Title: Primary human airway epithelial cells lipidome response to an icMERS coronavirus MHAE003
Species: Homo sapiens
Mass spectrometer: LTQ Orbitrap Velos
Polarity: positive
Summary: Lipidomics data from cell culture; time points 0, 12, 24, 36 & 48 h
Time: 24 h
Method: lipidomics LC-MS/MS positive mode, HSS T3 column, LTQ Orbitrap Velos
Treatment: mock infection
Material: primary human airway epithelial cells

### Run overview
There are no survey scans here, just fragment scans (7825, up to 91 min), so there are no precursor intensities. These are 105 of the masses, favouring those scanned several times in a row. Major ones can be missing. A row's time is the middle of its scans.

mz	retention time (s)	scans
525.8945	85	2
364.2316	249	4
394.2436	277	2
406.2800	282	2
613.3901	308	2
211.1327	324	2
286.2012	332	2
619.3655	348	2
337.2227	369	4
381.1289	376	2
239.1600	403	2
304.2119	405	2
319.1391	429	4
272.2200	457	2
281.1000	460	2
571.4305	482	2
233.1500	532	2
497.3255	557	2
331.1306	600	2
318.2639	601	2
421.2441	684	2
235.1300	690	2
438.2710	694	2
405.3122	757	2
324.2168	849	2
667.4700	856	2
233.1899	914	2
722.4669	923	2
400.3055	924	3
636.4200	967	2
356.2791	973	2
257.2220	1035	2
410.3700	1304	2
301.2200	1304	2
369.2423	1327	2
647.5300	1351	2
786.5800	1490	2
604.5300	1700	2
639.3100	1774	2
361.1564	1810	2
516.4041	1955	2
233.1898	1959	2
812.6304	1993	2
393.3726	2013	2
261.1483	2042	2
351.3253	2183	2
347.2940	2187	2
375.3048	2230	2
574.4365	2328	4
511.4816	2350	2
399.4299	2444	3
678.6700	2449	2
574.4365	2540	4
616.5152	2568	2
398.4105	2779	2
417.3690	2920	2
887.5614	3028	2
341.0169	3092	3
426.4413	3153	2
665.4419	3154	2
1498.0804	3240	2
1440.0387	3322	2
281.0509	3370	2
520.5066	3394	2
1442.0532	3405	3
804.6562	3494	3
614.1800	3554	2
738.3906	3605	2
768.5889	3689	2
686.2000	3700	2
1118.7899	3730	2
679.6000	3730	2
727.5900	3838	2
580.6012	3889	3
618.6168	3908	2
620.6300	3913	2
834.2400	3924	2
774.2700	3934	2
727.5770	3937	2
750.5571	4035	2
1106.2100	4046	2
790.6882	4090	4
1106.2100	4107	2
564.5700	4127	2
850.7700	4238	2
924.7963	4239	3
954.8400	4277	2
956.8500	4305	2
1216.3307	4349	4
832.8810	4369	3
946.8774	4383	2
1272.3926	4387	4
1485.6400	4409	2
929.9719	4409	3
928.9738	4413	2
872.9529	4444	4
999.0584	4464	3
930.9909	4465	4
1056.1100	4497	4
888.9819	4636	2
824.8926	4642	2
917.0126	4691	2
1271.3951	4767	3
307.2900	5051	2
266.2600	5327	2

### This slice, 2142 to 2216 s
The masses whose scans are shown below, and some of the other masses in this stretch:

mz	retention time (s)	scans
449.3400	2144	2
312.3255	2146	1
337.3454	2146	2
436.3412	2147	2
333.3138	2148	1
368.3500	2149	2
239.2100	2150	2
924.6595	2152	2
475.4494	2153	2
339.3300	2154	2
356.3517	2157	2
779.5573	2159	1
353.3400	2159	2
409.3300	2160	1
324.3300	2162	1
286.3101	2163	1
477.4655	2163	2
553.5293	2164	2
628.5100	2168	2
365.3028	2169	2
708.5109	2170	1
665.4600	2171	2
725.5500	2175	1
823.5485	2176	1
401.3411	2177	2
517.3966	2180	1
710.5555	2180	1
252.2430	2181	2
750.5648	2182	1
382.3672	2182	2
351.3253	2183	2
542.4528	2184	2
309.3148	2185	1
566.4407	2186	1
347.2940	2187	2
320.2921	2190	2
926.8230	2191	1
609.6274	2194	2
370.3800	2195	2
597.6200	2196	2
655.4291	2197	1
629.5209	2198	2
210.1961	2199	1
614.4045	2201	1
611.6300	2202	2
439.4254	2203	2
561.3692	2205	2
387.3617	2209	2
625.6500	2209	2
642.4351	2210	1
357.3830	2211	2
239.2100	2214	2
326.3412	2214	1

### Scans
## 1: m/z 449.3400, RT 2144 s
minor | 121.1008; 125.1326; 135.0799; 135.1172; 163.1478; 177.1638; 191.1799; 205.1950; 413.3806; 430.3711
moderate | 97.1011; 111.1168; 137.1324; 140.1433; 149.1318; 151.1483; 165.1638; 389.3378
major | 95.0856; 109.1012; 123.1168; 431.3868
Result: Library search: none. No formula scored well. Fragments with one fitting formula: 165.1638 C12H21+, 163.1478 C12H19+, 151.1483 C11H19+, 149.1318 C11H17+, 140.1433 C9H18N+, 137.1324 C10H17+, 135.1172 C10H15+, 125.1326 C9H17+, 123.1168 C9H15+, 121.1008 C9H13+, 111.1168 C8H15+, 109.1012 C8H13+, 97.1011 C7H13+, 95.0856 C7H11+.

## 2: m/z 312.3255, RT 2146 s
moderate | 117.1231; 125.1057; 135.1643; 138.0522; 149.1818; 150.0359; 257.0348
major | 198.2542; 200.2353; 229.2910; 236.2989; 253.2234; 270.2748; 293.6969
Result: Tentative composition C20H42NO+. Much of the strong signal is not assigned to this ion.

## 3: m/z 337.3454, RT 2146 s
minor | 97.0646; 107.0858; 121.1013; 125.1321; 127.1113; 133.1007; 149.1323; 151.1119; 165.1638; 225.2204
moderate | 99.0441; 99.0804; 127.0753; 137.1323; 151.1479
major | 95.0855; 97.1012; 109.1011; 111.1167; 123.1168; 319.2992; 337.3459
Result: Likely formula C23H44O ([M+H]+, ion C23H45O+).
Peak formulas, by exact mass: 337.3459 C23H45O+ (precursor) | 225.2204 C15H29O+ (loss of C8H16) | 165.1638 C12H21+ (loss of C11H24O) | 151.1479 C11H19+ (loss of C12H26O) | 149.1323 C11H17+ | 137.1323 C10H17+ | 127.1113 C8H15O+ | 125.1321 C9H17+ | 123.1168 C9H15+ | 121.1013 C9H13+ | 111.1167 C8H15+ | 109.1011 C8H13+ | 107.0858 C8H11+ | 99.0804 C6H11O+ | 97.1012 C7H13+ | 97.0646 C6H9O+ | 95.0855 C7H11+
Possible structures for C23H44O [M+H]+ (probability): tricos-14-en-6-one, CCCCCCCCC=CCCCCCCCC(=O)CCCCC 9% | tricos-14-en-2-one, CCCCCCCCC=CCCCCCCCCCCCC(C)=O 4% | other 87%

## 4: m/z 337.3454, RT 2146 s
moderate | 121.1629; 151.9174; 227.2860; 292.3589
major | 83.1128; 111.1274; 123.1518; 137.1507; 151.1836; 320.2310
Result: Ion formula C23H45O+; adduct and structure open. This scan alone may not settle the call. Much of the strong signal is not assigned to this ion.

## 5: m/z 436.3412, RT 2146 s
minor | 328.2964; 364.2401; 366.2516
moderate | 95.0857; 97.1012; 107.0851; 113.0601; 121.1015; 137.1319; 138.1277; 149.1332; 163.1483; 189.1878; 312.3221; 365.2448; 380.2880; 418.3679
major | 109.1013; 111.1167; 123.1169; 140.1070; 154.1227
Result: Ion formula C26H46NO4+; adduct and structure open.
Peak formulas, by exact mass: 163.1483 C12H19+ | 154.1227 C9H16NO+ | 149.1332 C11H17+ | 140.1070 C8H14NO+ | 138.1277 C9H16N+ | 137.1319 C10H17+ | 123.1169 C9H15+ | 121.1015 C9H13+ | 113.0601 C6H9O2+ | 111.1167 C8H15+ | 109.1013 C8H13+ | 107.0851 C8H11+ | 97.1012 C7H13+ | 95.0857 C7H11+

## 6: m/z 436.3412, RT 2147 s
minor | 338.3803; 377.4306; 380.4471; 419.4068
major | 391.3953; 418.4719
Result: Tentative composition C26H46NO4+. This scan alone may not settle the call. Much of the strong signal is not assigned to this ion.

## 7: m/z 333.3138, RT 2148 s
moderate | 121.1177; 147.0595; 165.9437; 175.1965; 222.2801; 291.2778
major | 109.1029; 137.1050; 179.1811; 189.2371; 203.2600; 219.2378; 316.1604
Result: Tentative composition C23H41O+. This scan alone may not settle the call. Much of the strong signal is not assigned to this ion.

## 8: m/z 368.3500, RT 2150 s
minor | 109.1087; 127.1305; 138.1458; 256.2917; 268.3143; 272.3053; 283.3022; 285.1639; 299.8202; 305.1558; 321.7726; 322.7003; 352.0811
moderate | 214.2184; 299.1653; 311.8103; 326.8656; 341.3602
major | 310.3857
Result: Tentative composition C23H46NO2+. This scan alone may not settle the call. Much of the strong signal is not assigned to this ion.

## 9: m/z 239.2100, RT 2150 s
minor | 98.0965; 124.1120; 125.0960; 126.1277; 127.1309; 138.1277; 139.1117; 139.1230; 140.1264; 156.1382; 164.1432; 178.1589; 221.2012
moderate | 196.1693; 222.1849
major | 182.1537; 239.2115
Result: Ion formula C14H27N2O+; adduct and structure open.
Peak formulas, by exact mass: 239.2115 C14H27N2O+ (precursor) | 222.1849 C14H24NO+ (loss of NH3) | 221.2012 C14H25N2+ (loss of H2O) | 196.1693 C12H22NO+ (loss of C2H5N) | 182.1537 C11H20NO+ (loss of C3H7N) | 178.1589 C12H20N+ (loss of C2H7NO) | 164.1432 C11H18N+ (loss of C3H9NO) | 139.1230 C8H15N2+ (loss of C6H12O) | 139.1117 C9H15O+ (loss of C5H12N2) | 138.1277 C9H16N+ (loss of C5H11NO) | 126.1277 C8H16N+ (loss of C6H11NO) | 125.0960 C8H13O+ (loss of C6H14N2) | 124.1120 C8H14N+ (loss of C6H13NO) | 98.0965 C6H12N+ (loss of C8H15NO)

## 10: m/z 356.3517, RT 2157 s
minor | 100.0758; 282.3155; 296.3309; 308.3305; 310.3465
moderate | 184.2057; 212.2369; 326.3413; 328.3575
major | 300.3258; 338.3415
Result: Likely formula C22H45NO2 ([M+H]+, ion C22H46NO2+).
Peak formulas, by exact mass: 338.3415 C22H44NO+ (loss of H2O) | 328.3575 C21H46NO+ (loss of CO) | 326.3413 C21H44NO+ (loss of CH2O) | 310.3465 C21H44N+ (loss of CH2O2) | 300.3258 C19H42NO+ (loss of C3H4O) | 296.3309 C20H42N+ (loss of C2H4O2) | 282.3155 C19H40N+ (loss of C3H6O2) | 212.2369 C14H30N+ (loss of C8H16O2) | 184.2057 C12H26N+ (loss of C10H20O2) | 100.0758 C5H10NO+

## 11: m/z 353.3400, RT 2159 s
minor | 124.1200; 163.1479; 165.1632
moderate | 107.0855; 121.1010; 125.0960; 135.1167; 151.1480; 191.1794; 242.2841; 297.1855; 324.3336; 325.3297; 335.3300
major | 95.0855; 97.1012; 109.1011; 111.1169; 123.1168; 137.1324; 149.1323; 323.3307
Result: Likely formula C23H44O2 ([M+H]+, ion C23H45O2+).
Peak formulas, by exact mass: 335.3300 C23H43O+ (loss of H2O) | 323.3307 C22H43O+ (loss of CH2O) | 191.1794 C14H23+ | 165.1632 C12H21+ (loss of C11H24O2) | 163.1479 C12H19+ | 151.1480 C11H19+ | 149.1323 C11H17+ | 137.1324 C10H17+ | 135.1167 C10H15+ | 125.0960 C8H13O+ | 123.1168 C9H15+ | 121.1010 C9H13+ | 111.1169 C8H15+ | 109.1011 C8H13+ | 107.0855 C8H11+ | 97.1012 C7H13+ | 95.0855 C7H11+

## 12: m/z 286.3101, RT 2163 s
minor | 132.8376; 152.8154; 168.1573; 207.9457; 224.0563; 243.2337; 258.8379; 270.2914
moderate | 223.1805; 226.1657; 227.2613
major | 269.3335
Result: Tentative composition C18H40NO+. This scan alone may not settle the call. Much of the strong signal is not assigned to this ion.

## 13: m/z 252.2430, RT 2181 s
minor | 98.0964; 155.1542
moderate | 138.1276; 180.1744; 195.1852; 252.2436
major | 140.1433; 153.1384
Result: Likely formula C15H29N3 ([M+H]+, ion C15H30N3+).
Peak formulas, by exact mass: 252.2436 C15H30N3+ (precursor) | 195.1852 C12H23N2+ (loss of C3H7N) | 180.1744 C12H22N+ (loss of C3H8N2) | 155.1542 C9H19N2+ (loss of C6H11N) | 153.1384 C9H17N2+ (loss of C6H13N) | 140.1433 C9H18N+ (loss of C6H12N2) | 138.1276 C9H16N+ (loss of C6H14N2) | 98.0964 C6H12N+ (loss of C9H18N2)

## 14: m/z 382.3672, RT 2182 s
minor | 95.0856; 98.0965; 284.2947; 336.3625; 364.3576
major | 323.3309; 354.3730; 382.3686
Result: Likely formula C24H47NO2 ([M+H]+, ion C24H48NO2+).
Peak formulas, by exact mass: 382.3686 C24H48NO2+ (precursor) | 364.3576 C24H46NO+ (loss of H2O) | 354.3730 C23H48NO+ (loss of CO) | 323.3309 C22H43O+ (loss of C2H5NO) | 284.2947 C18H38NO+ (loss of C6H10O) | 98.0965 C6H12N+

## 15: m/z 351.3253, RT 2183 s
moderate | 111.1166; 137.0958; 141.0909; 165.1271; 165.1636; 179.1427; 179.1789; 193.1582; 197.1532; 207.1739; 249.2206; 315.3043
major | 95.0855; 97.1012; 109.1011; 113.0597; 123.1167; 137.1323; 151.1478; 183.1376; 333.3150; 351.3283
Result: Ion formula C23H43O2+; adduct and structure open.
Peak formulas, by exact mass: 351.3283 C23H43O2+ (precursor) | 333.3150 C23H41O+ (loss of H2O) | 315.3043 C23H39+ (loss of 2 H2O) | 249.2206 C17H29O+ (loss of C6H14O) | 207.1739 C14H23O+ (loss of C9H20O) | 197.1532 C12H21O2+ (loss of C11H22) | 193.1582 C13H21O+ (loss of C10H22O) | 183.1376 C11H19O2+ (loss of C12H24) | 179.1789 C13H23+ (loss of C10H20O2) | 179.1427 C12H19O+ (loss of C11H24O) | 165.1636 C12H21+ (loss of C11H22O2) | 165.1271 C11H17O+ (loss of C12H26O) | 151.1478 C11H19+ | 141.0909 C8H13O2+ | 137.1323 C10H17+ | 137.0958 C9H13O+ | 123.1167 C9H15+ | 113.0597 C6H9O2+ | 111.1166 C8H15+ | 109.1011 C8H13+ | 97.1012 C7H13+ | 95.0855 C7H11+

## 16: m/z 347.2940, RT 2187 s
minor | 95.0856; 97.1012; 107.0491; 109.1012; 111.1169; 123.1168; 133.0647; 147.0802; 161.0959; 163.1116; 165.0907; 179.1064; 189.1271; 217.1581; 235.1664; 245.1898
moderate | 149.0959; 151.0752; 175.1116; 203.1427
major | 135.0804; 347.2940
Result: Ion formula C23H39O2+; adduct and structure open.
Peak formulas, by exact mass: 347.2940 C23H39O2+ (precursor) | 245.1898 C17H25O+ (loss of C6H14O) | 217.1581 C15H21O+ (loss of C8H18O) | 203.1427 C14H19O+ (loss of C9H20O) | 189.1271 C13H17O+ (loss of C10H22O) | 179.1064 C11H15O2+ (loss of C12H24) | 175.1116 C12H15O+ (loss of C11H24O) | 165.0907 C10H13O2+ (loss of C13H26) | 163.1116 C11H15O+ (loss of C12H24O) | 161.0959 C11H13O+ (loss of C12H26O) | 151.0752 C9H11O2+ (loss of C14H28) | 149.0959 C10H13O+ (loss of C13H26O) | 147.0802 C10H11O+ | 135.0804 C9H11O+ | 133.0647 C9H9O+ | 123.1168 C9H15+ | 111.1169 C8H15+ | 109.1012 C8H13+ | 107.0491 C7H7O+ | 97.1012 C7H13+ | 95.0856 C7H11+

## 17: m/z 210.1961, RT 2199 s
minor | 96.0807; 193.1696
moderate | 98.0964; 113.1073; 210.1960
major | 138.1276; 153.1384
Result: Likely formula C12H23N3 ([M+H]+, ion C12H24N3+).
Peak formulas, by exact mass: 210.1960 C12H24N3+ (precursor) | 193.1696 C12H21N2+ (loss of NH3) | 153.1384 C9H17N2+ (loss of C3H7N) | 138.1276 C9H16N+ (loss of C3H8N2) | 113.1073 C6H13N2+ (loss of C6H11N) | 98.0964 C6H12N+ (loss of C6H12N2)

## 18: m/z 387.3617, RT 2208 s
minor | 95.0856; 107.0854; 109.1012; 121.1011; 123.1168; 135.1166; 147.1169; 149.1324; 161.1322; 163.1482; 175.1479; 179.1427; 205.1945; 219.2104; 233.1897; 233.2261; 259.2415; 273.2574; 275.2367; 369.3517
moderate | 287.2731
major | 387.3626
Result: Ion formula C27H47O+; adduct and structure open. Likely class: Steroids and steroid derivatives.
Peak formulas, by exact mass: 387.3626 C27H47O+ (precursor) | 369.3517 C27H45+ (loss of H2O) | 287.2731 C21H35+ (loss of C6H12O) | 275.2367 C19H31O+ (loss of C8H16) | 273.2574 C20H33+ (loss of C7H14O) | 259.2415 C19H31+ (loss of C8H16O) | 233.2261 C17H29+ (loss of C10H18O) | 233.1897 C16H25O+ (loss of C11H22) | 219.2104 C16H27+ (loss of C11H20O) | 205.1945 C15H25+ (loss of C12H22O) | 179.1427 C12H19O+ | 175.1479 C13H19+ | 163.1482 C12H19+ | 161.1322 C12H17+ | 149.1324 C11H17+ | 147.1169 C11H15+ | 135.1166 C10H15+ | 123.1168 C9H15+ | 121.1011 C9H13+ | 109.1012 C8H13+ | 107.0854 C8H11+ | 95.0856 C7H11+

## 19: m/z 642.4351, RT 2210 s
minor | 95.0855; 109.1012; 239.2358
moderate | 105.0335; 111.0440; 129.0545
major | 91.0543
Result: Likely formula C38H56O7 ([M+NH4]+, ion C38H60NO7+).
Peak formulas, by exact mass: 129.0545 C6H9O3+ | 111.0440 C6H7O2+ | 109.1012 C8H13+ | 105.0335 C7H5O+ | 95.0855 C7H11+ | 91.0543 C7H7+
Possible structures for C38H56O7 [M+NH4]+ (probability): CCCCCCCCCCCCCCCCCC(=O)OCC(O)C1OC(c2ccccc2)OC2COC(c3ccccc3)OC21 6% | CC(C)CCCCCCCCCCCCCCC(=O)OCC(O)C1OC(c2ccccc2)OC2COC(c3ccccc3)OC21 4% | other 90%

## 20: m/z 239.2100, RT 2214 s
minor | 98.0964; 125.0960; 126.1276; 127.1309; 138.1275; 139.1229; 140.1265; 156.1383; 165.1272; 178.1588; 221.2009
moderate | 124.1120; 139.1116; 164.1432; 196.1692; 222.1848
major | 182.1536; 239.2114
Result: Ion formula C14H27N2O+; adduct and structure open.
Peak formulas, by exact mass: 239.2114 C14H27N2O+ (precursor) | 222.1848 C14H24NO+ (loss of NH3) | 221.2009 C14H25N2+ (loss of H2O) | 196.1692 C12H22NO+ (loss of C2H5N) | 182.1536 C11H20NO+ (loss of C3H7N) | 178.1588 C12H20N+ (loss of C2H7NO) | 165.1272 C11H17O+ (loss of C3H10N2) | 164.1432 C11H18N+ (loss of C3H9NO) | 139.1229 C8H15N2+ (loss of C6H12O) | 139.1116 C9H15O+ (loss of C5H12N2) | 138.1275 C9H16N+ (loss of C5H11NO) | 126.1276 C8H16N+ (loss of C6H11NO) | 125.0960 C8H13O+ (loss of C6H14N2) | 124.1120 C8H14N+ (loss of C6H13NO) | 98.0964 C6H12N+ (loss of C8H15NO)

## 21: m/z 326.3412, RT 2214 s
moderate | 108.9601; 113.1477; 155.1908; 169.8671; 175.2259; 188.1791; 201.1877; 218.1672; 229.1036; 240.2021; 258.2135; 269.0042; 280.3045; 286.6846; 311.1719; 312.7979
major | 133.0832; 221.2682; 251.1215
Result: Tentative composition C21H44NO+. This scan alone may not settle the call. Much of the strong signal is not assigned to this ion.

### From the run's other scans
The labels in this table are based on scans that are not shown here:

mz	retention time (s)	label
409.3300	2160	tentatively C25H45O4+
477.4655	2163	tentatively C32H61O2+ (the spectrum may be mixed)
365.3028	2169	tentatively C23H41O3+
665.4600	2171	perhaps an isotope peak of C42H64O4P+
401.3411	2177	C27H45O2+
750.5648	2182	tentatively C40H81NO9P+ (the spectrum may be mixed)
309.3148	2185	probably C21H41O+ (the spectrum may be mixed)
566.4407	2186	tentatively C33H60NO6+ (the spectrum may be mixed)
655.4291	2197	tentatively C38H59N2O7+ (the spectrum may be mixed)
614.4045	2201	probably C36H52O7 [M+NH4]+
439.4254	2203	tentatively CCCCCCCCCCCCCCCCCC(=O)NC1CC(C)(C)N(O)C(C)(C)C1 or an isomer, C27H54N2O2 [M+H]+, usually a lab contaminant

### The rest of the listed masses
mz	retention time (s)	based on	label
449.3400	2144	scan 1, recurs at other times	no label (perhaps background, or a peak's tail)
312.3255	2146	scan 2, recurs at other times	tentatively C20H42NO+ (the spectrum may be mixed) (perhaps background, or a peak's tail)
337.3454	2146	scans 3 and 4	probably C23H44O [M+H]+
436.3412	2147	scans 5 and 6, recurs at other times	C26H46NO4+ (perhaps background, or a peak's tail)
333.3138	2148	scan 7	tentatively C23H41O+ (the spectrum may be mixed)
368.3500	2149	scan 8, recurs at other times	tentatively C23H46NO2+ (the spectrum may be mixed) (perhaps background, or a peak's tail)
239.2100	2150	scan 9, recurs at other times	C14H27N2O+ (perhaps background, or a peak's tail)
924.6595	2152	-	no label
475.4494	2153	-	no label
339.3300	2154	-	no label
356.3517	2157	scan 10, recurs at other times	probably C22H45NO2 [M+H]+ (perhaps background, or a peak's tail)
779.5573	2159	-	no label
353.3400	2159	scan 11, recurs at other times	probably C23H44O2 [M+H]+ (perhaps background, or a peak's tail)
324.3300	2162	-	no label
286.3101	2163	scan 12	tentatively C18H40NO+ (the spectrum may be mixed)
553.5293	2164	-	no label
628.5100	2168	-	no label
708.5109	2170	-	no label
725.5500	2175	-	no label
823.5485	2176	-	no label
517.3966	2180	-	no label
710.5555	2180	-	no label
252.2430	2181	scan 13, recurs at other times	probably C15H29N3 [M+H]+ (perhaps background, or a peak's tail)
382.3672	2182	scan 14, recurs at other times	probably C24H47NO2 [M+H]+ (perhaps background, or a peak's tail)
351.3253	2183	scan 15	C23H43O2+
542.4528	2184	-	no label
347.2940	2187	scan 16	C23H39O2+
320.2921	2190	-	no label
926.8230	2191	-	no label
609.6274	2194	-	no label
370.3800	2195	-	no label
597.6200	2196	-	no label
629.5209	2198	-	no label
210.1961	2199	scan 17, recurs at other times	probably C12H23N3 [M+H]+ (perhaps background, or a peak's tail)
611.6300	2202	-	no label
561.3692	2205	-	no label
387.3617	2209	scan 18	C27H47O+
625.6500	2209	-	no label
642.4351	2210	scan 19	probably C38H56O7 [M+NH4]+
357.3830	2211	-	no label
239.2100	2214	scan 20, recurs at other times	C14H27N2O+ (perhaps background, or a peak's tail)
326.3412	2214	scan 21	tentatively C21H44NO+ (the spectrum may be mixed)